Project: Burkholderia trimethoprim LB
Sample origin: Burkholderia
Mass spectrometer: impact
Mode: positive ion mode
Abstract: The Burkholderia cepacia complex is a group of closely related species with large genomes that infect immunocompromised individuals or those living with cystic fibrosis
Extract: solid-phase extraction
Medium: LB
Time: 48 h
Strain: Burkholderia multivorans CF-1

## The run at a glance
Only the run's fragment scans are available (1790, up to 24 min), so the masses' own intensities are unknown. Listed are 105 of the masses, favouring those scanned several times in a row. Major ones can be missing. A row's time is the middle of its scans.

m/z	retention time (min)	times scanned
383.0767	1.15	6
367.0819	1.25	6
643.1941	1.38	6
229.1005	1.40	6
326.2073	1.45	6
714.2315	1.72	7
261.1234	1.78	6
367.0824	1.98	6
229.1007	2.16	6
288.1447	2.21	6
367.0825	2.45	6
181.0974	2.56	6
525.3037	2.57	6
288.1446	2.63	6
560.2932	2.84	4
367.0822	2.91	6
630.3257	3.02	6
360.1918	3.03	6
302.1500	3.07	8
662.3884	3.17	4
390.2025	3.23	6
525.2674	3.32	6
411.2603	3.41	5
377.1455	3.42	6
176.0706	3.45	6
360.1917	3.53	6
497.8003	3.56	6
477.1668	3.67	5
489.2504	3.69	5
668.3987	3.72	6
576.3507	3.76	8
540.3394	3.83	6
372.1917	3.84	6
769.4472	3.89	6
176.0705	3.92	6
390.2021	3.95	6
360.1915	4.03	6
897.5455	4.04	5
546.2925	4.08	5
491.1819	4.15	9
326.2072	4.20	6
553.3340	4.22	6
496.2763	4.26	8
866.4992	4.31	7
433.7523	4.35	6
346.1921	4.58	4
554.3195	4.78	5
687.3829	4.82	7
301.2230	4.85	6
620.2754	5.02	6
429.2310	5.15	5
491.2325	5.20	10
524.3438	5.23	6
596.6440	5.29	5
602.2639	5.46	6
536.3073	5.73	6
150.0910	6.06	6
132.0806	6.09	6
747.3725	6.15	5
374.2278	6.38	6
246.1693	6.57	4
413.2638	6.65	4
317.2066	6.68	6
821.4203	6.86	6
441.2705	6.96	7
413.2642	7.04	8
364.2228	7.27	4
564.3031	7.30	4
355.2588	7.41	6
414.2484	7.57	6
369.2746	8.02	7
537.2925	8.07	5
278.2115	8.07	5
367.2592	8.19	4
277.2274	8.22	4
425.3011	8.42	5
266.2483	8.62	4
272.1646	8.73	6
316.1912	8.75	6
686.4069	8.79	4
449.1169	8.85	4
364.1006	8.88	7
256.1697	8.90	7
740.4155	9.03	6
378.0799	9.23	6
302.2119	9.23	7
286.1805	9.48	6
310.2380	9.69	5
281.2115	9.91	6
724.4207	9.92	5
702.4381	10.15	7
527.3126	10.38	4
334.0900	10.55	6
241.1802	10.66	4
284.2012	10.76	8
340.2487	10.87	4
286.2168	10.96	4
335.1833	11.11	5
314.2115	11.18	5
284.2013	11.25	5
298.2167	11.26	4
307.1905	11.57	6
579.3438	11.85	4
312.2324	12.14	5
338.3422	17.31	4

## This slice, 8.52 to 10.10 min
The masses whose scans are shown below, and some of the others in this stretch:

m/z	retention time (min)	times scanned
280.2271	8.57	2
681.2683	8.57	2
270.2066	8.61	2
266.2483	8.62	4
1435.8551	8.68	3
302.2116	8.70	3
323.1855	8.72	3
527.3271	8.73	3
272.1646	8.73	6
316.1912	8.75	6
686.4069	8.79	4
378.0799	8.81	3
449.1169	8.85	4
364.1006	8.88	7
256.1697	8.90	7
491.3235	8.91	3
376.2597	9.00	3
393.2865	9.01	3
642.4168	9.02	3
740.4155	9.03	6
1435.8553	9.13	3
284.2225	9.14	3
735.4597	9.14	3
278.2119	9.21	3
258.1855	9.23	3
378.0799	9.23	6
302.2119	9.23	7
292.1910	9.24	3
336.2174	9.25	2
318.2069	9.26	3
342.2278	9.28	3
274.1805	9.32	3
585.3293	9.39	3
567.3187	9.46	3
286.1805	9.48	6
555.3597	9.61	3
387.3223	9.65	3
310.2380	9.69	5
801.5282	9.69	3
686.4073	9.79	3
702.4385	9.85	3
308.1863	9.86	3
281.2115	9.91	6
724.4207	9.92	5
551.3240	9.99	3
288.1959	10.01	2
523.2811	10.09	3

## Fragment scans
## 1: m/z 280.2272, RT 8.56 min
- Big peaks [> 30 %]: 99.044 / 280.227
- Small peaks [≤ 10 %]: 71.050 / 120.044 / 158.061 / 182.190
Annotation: Best ion formula, uncertain: C17H30NO2+. Confidence 0.88.
Structure candidates for C17H29NO2 [M+H]+, most likely first:
CCCN(CC1C2CCC(C2)C1C)C(=O)CCC(C)=O 0.24
4-(dicyclohexylamino)-2-methylbut-2-enoic acid, CC(=CCN(C1CCCCC1)C1CCCCC1)C(=O)O 0.04
other 0.72
Annotated peaks:
280.227 = C17H30NO2+ precursor
182.190 = C12H24N+ loss of C5H6O2
120.044 = C7H6NO+
99.044 = C5H7O2+
71.050 = C4H7O+

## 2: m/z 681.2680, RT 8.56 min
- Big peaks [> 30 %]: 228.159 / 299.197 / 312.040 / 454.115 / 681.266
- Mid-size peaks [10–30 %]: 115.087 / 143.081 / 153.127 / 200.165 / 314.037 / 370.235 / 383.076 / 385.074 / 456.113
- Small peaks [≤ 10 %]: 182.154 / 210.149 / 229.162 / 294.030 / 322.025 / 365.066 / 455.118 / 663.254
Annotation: By mass alone: 143.081 C6H11N2O2+, 115.087 C5H11N2O+.

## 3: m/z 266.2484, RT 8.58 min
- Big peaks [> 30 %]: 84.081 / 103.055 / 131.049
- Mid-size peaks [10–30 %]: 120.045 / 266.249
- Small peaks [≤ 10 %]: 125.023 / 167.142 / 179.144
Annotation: By mass alone: 84.081 C5H10N+. Possible markers: 84.081 (lysine or pipecolate immonium).

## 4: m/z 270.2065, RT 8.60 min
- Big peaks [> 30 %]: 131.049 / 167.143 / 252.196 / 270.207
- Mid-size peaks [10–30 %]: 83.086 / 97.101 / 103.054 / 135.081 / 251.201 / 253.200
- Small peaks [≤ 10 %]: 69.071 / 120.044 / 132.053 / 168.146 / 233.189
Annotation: C15H28NO3+; most likely C15H27NO3 as [M+H]+. No structure assigned. Confidence 0.71.
Annotated peaks:
270.207 = C15H28NO3+ precursor
252.196 = C15H26NO2+ loss of H2O
167.143 = C11H19O+
135.081 = C9H11O+
131.049 = C9H7O+
120.044 = C7H6NO+
103.054 = C8H7+
97.101 = C7H13+
83.086 = C6H11+

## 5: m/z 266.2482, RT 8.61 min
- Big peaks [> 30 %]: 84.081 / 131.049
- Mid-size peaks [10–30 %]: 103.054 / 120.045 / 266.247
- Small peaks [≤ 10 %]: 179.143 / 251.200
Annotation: By mass alone: 84.081 C5H10N+. Possible markers: 84.081 (lysine or pipecolate immonium).

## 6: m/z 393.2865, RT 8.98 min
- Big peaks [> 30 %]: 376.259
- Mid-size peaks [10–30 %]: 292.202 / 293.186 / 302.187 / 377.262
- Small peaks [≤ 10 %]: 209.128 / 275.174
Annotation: C21H37N4O3+; most likely C21H33N3O3 as [M+NH4]+. No structure assigned. Confidence 0.90. Likely class: Benzene and substituted derivatives.
Structure candidates for C21H33N3O3 [M+NH4]+, most likely first:
CC(C)(C)C(=O)Nc1cc(NC(=O)C(C)(C)C)cc(NC(=O)C(C)(C)C)c1 0.52
N-[3,5-bis(2-methylbutanoylamino)phenyl]-2-methylbutanamide, CCC(C)C(=O)Nc1cc(NC(=O)C(C)CC)cc(NC(=O)C(C)CC)c1 0.05
other 0.43
Annotated peaks:
376.259 = C21H34N3O3+ loss of NH3
302.187 = C19H26O3+•
293.186 = C16H25N2O3+
292.202 = C16H26N3O2+
275.174 = C16H23N2O2+
209.128 = C11H17N2O2+

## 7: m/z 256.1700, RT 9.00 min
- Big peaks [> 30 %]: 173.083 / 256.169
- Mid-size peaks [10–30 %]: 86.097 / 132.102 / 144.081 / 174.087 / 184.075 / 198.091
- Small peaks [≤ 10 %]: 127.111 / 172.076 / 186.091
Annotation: Composition C17H22NO+; not identified further. Confidence 1.00. Likely class: Quinolines and derivatives.
Annotated peaks:
256.169 = C17H22NO+ precursor
198.091 = C13H12NO+ loss of C4H10
186.091 = C12H12NO+ loss of C5H10
184.075 = C12H10NO+ loss of C5H12
173.083 = C11H11NO+•
172.076 = C11H10NO+ loss of C6H12
144.081 = C10H10N+
127.111 = C8H15O+
86.097 = C5H12N+

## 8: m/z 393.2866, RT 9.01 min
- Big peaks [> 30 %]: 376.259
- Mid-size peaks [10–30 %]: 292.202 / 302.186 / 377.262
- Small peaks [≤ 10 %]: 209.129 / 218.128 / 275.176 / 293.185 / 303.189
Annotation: C21H37N4O3+; most likely C21H33N3O3 as [M+NH4]+. No structure assigned. Confidence 0.90. Likely class: Benzene and substituted derivatives.
Structure candidates for C21H33N3O3 [M+NH4]+, most likely first:
CC(C)(C)C(=O)Nc1cc(NC(=O)C(C)(C)C)cc(NC(=O)C(C)(C)C)c1 0.52
N-[3,5-bis(2-methylbutanoylamino)phenyl]-2-methylbutanamide, CCC(C)C(=O)Nc1cc(NC(=O)C(C)CC)cc(NC(=O)C(C)CC)c1 0.05
other 0.43
Annotated peaks:
376.259 = C21H34N3O3+ loss of NH3
293.185 = C16H25N2O3+
292.202 = C16H26N3O2+
209.129 = C11H17N2O2+

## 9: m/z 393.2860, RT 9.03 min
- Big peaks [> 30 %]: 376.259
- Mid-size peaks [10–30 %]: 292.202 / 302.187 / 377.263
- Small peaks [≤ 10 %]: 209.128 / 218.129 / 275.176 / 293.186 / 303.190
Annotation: C21H37N4O3+; most likely C21H33N3O3 as [M+NH4]+. No structure assigned. Confidence 0.90. Likely class: Benzene and substituted derivatives.
Structure candidates for C21H33N3O3 [M+NH4]+, most likely first:
CC(C)(C)C(=O)Nc1cc(NC(=O)C(C)(C)C)cc(NC(=O)C(C)(C)C)c1 0.52
N-[3,5-bis(2-methylbutanoylamino)phenyl]-2-methylbutanamide, CCC(C)C(=O)Nc1cc(NC(=O)C(C)CC)cc(NC(=O)C(C)CC)c1 0.05
other 0.43
Annotated peaks:
376.259 = C21H34N3O3+ loss of NH3
302.187 = C19H26O3+•
293.186 = C16H25N2O3+
292.202 = C16H26N3O2+
275.176 = C16H23N2O2+
209.128 = C11H17N2O2+

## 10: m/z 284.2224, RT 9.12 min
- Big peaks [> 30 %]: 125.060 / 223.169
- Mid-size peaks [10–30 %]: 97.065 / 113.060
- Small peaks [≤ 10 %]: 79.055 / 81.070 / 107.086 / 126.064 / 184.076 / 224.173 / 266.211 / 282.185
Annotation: Best ion formula, uncertain: C16H30NO3+. Confidence 0.50.
Annotated peaks:
266.211 = C16H28NO2+ loss of H2O
223.169 = C14H23O2+ loss of C2H7NO
125.060 = C7H9O2+
113.060 = C6H9O2+
97.065 = C6H9O+
81.070 = C6H9+
79.055 = C6H7+

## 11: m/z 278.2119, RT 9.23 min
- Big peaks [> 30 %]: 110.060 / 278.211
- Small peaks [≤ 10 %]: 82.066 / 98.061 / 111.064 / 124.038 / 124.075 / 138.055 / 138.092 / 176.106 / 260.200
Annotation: Composition C17H28NO2+; not identified further. Confidence 0.99.
Structure candidates for C17H27NO2 [M+H]+, most likely first:
N-(4-hydroxyphenyl)undecanamide, CCCCCCCCCCC(=O)Nc1ccc(O)cc1 0.10
other 0.90
Annotated peaks:
278.211 = C17H28NO2+ precursor
138.055 = C7H8NO2+
110.060 = C6H8NO+

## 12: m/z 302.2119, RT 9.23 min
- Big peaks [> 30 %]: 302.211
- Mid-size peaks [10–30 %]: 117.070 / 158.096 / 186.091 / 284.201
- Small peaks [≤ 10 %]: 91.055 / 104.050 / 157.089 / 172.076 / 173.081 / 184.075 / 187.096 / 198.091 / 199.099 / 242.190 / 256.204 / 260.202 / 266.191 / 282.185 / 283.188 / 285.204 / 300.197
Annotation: C19H28NO2+; most likely C19H27NO2 as [M+H]+. No structure assigned. Confidence 0.94.
Annotated peaks:
302.211 = C19H28NO2+ precursor
284.201 = C19H26NO+ loss of H2O
266.191 = C19H24N+ loss of 2 H2O
260.202 = C17H26NO+ loss of C2H2O
242.190 = C17H24N+ loss of C2H4O2
199.099 = C13H13NO+•
186.091 = C12H12NO+
172.076 = C11H10NO+
158.096 = C11H12N+
157.089 = C11H11N+•
117.070 = C9H9+
104.050 = C7H6N+
91.055 = C7H7+

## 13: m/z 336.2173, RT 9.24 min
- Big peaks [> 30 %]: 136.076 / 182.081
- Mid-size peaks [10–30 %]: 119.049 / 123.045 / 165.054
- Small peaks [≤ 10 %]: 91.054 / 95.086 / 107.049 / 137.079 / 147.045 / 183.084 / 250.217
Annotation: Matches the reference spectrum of C10:0 N-Acyl Tyrosine. Formula C19H29NO4, ion [M+H]+, structure CCCCCCCCCC(=O)NC(Cc1ccc(O)cc1)C(=O)O.
Annotated peaks:
182.081 = C9H12NO3+ (*NC(Cc1ccc(O)cc1)C(=O)O)
165.054 = C9H9O3+ (*C(Cc1ccc(O)cc1)C(=O)O)
147.045 = C9H7O2+
136.076 = C8H10NO+ tyrosine immonium
123.045 = C7H7O2+
119.049 = C8H7O+
95.086 = C7H11+
91.054 = C7H7+ benzyl/tropylium

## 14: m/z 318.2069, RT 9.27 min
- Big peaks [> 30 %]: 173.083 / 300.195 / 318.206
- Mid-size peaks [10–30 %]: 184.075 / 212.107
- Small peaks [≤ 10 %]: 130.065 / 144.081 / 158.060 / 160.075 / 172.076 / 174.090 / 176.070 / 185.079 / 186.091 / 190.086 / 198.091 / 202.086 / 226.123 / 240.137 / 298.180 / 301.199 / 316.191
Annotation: The ion is best explained as C19H28NO3+.
Annotated peaks:
318.206 = C19H28NO3+ precursor
300.195 = C19H26NO2+ loss of H2O
202.086 = C12H12NO2+
190.086 = C11H12NO2+
186.091 = C12H12NO+
176.070 = C10H10NO2+
173.083 = C11H11NO+•
172.076 = C11H10NO+
160.075 = C10H10NO+
158.060 = C10H8NO+
144.081 = C10H10N+
130.065 = C9H8N+

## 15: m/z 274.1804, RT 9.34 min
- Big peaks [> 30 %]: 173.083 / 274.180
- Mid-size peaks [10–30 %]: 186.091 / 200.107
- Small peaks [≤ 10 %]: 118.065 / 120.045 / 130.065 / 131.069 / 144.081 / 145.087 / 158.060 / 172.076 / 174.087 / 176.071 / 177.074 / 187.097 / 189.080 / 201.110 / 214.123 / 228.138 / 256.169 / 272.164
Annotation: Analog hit: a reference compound | CCCCCCCCCc1c(C)c(O)c2ccccc2[n+]1[O-] | [M+H]+ | delta -28.0313 | -C2H4. So [M+H]+ of C17H23NO2. Treat the relationship as a lead only.
Annotated peaks:
274.180 = C17H24NO2+ precursor
256.169 = C17H22NO+ loss of H2O
228.138 = C15H18NO+ loss of C2H6O
214.123 = C14H16NO+ loss of C3H8O
200.107 = C13H14NO+ loss of C4H10O
186.091 = C12H12NO+ loss of C5H12O
176.071 = C10H10NO2+ loss of C7H14
173.083 = C11H11NO+•
172.076 = C11H10NO+
158.060 = C10H8NO+
144.081 = C10H10N+
130.065 = C9H8N+
120.045 = C7H6NO+
118.065 = C8H8N+

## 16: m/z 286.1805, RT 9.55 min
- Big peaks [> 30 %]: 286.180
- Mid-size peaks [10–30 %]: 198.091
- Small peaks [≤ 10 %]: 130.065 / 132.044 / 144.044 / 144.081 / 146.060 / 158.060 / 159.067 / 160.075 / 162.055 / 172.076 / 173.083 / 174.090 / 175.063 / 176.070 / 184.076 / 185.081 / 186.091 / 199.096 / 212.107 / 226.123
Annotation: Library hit: c1ccc2c(O)c(C)c(CC=CCCCCC)[n+]([O-])c2c1; C18H23NO2; [M+H]+.
Annotated peaks:
286.180 = C18H24NO2+ precursor
226.123 = C15H16NO+ loss of C3H8O
212.107 = C14H14NO+ loss of C4H10O
198.091 = C13H12NO+ loss of C5H12O
186.091 = C12H12NO+
184.076 = C12H10NO+
176.070 = C10H10NO2+ (*c1c(C)c(O)c2ccccc2[n+]1[O-])
175.063 = C10H9NO2+•
173.083 = C11H11NO+•
172.076 = C11H10NO+
162.055 = C9H8NO2+
160.075 = C10H10NO+
159.067 = C10H9NO+•
158.060 = C10H8NO+
146.060 = C9H8NO+
144.081 = C10H10N+
144.044 = C9H6NO+
132.044 = C8H6NO+
130.065 = C9H8N+

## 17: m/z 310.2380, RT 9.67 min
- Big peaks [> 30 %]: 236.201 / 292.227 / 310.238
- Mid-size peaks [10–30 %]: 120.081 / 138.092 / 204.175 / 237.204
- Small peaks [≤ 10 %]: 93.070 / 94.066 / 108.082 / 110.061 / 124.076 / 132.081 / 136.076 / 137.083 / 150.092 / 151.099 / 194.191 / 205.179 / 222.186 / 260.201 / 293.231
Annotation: Composition C18H32NO3+; not identified further. Confidence 0.99.
Annotated peaks:
310.238 = C18H32NO3+ precursor
292.227 = C18H30NO2+ loss of H2O
260.201 = C17H26NO+
236.201 = C15H26NO+ loss of C3H6O2
222.186 = C14H24NO+ loss of C4H8O2
204.175 = C14H22N+
194.191 = C13H24N+
150.092 = C9H12NO+
138.092 = C8H12NO+
136.076 = C8H10NO+
124.076 = C7H10NO+
120.081 = C8H10N+
110.061 = C6H8NO+
108.082 = C7H10N+
94.066 = C6H8N+
93.070 = C7H9+

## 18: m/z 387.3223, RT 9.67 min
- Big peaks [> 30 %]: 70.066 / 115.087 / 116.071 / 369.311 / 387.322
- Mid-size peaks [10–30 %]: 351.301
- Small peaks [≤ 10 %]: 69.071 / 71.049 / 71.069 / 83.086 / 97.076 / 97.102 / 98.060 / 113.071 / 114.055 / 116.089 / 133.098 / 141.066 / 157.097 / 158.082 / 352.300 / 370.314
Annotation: Composition C21H43N2O4+; not identified further. Confidence 1.00.
Annotated peaks:
387.322 = C21H43N2O4+ precursor
369.311 = C21H41N2O3+ loss of H2O
351.301 = C21H39N2O2+ loss of 2 H2O
133.098 = C5H13N2O2+
116.071 = C5H10NO2+
115.087 = C5H11N2O+
70.066 = C4H8N+

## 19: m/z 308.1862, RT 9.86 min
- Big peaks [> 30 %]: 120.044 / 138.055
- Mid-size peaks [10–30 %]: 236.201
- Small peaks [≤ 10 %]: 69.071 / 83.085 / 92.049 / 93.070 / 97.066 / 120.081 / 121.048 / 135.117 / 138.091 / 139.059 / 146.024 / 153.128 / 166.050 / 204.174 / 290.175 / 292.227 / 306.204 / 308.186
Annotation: C17H26NO4+; most likely C17H25NO4 as [M+H]+. No structure assigned. Confidence 0.99. Likely class: Benzene and substituted derivatives.
Structure candidates for C17H25NO4 [M+H]+, most likely first:
O=C(CCCCCCCCCO)Nc1ccccc1C(=O)O (in silico) 0.15
other 0.85
Annotated peaks:
308.186 = C17H26NO4+ precursor
290.175 = C17H24NO3+ loss of H2O
236.201 = C15H26NO+ loss of C2O3
166.050 = C8H8NO3+
153.128 = C10H17O+
138.055 = C7H8NO2+
135.117 = C10H15+
120.044 = C7H6NO+

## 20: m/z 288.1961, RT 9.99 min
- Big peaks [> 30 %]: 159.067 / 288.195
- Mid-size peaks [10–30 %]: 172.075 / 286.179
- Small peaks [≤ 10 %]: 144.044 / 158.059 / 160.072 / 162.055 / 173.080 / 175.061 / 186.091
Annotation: Composition C18H26NO2+; not identified further. Confidence 1.00. Likely class: Quinolines and derivatives.
Annotated peaks:
288.195 = C18H26NO2+ precursor
186.091 = C12H12NO+
172.075 = C11H10NO+
162.055 = C9H8NO2+
159.067 = C10H9NO+•
158.059 = C10H8NO+
144.044 = C9H6NO+

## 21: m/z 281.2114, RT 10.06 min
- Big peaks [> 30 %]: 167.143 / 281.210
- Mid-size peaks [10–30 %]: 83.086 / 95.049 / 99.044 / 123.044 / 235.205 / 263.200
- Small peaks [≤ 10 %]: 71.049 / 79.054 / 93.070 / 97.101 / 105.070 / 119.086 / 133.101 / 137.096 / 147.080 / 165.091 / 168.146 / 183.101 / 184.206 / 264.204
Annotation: Composition C17H29O3+; not identified further. Confidence 0.97.
Annotated peaks:
281.210 = C17H29O3+ precursor
263.200 = C17H27O2+ loss of H2O
235.205 = C16H27O+ loss of CH2O2
183.101 = C10H15O3+ loss of C7H14
167.143 = C11H19O+
165.091 = C10H13O2+
147.080 = C10H11O+
137.096 = C9H13O+
133.101 = C10H13+
123.044 = C7H7O2+
119.086 = C9H11+
105.070 = C8H9+
99.044 = C5H7O2+
97.101 = C7H13+
95.049 = C6H7O+
93.070 = C7H9+
83.086 = C6H11+
79.054 = C6H7+
71.049 = C4H7O+

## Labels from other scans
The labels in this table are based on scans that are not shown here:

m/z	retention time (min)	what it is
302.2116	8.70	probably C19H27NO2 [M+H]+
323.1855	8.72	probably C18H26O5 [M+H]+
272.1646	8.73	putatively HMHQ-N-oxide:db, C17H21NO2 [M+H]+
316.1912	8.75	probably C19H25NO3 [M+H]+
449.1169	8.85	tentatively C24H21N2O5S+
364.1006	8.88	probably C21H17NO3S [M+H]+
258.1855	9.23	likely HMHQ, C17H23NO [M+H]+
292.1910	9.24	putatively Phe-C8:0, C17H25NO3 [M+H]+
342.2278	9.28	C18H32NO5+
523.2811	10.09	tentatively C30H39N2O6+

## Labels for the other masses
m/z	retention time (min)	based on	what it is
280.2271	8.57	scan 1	tentatively C17H30NO2+
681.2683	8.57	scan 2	no label
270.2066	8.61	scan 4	probably C15H27NO3 [M+H]+
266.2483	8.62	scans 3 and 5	no label
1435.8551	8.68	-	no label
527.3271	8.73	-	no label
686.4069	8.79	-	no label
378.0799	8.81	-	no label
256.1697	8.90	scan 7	C17H22NO+
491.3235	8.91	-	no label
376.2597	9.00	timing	probably [M+H]+ of the molecule that gives 393.2865 (C21H33N3O3)
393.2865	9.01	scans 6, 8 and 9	probably C21H33N3O3 [M+NH4]+
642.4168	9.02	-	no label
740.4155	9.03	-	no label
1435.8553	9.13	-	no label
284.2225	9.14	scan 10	tentatively C16H30NO3+
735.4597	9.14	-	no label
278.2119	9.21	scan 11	C17H28NO2+
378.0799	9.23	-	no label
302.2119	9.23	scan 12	probably C19H27NO2 [M+H]+
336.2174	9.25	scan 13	putatively C10:0 N-Acyl Tyrosine, C19H29NO4 [M+H]+
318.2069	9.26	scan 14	C19H28NO3+
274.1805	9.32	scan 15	probably C17H23NO2 [M+H]+
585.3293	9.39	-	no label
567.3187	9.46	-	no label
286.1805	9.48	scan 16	putatively CCCCCC=CCc1c(C)c(O)c2ccccc2[n+]1[O-], C18H23NO2 [M+H]+
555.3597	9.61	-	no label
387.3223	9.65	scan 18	C21H43N2O4+
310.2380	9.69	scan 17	C18H32NO3+
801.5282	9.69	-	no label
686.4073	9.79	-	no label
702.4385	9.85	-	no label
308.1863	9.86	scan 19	probably C17H25NO4 [M+H]+
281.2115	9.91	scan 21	C17H29O3+
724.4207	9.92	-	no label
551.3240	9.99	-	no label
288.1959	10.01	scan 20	C18H26NO2+

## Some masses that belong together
- At 9.01 min, 2 masses probably come from one molecule, C21H33N3O3: 393.2865 [M+NH4]+ and 376.2597 [M+H]+.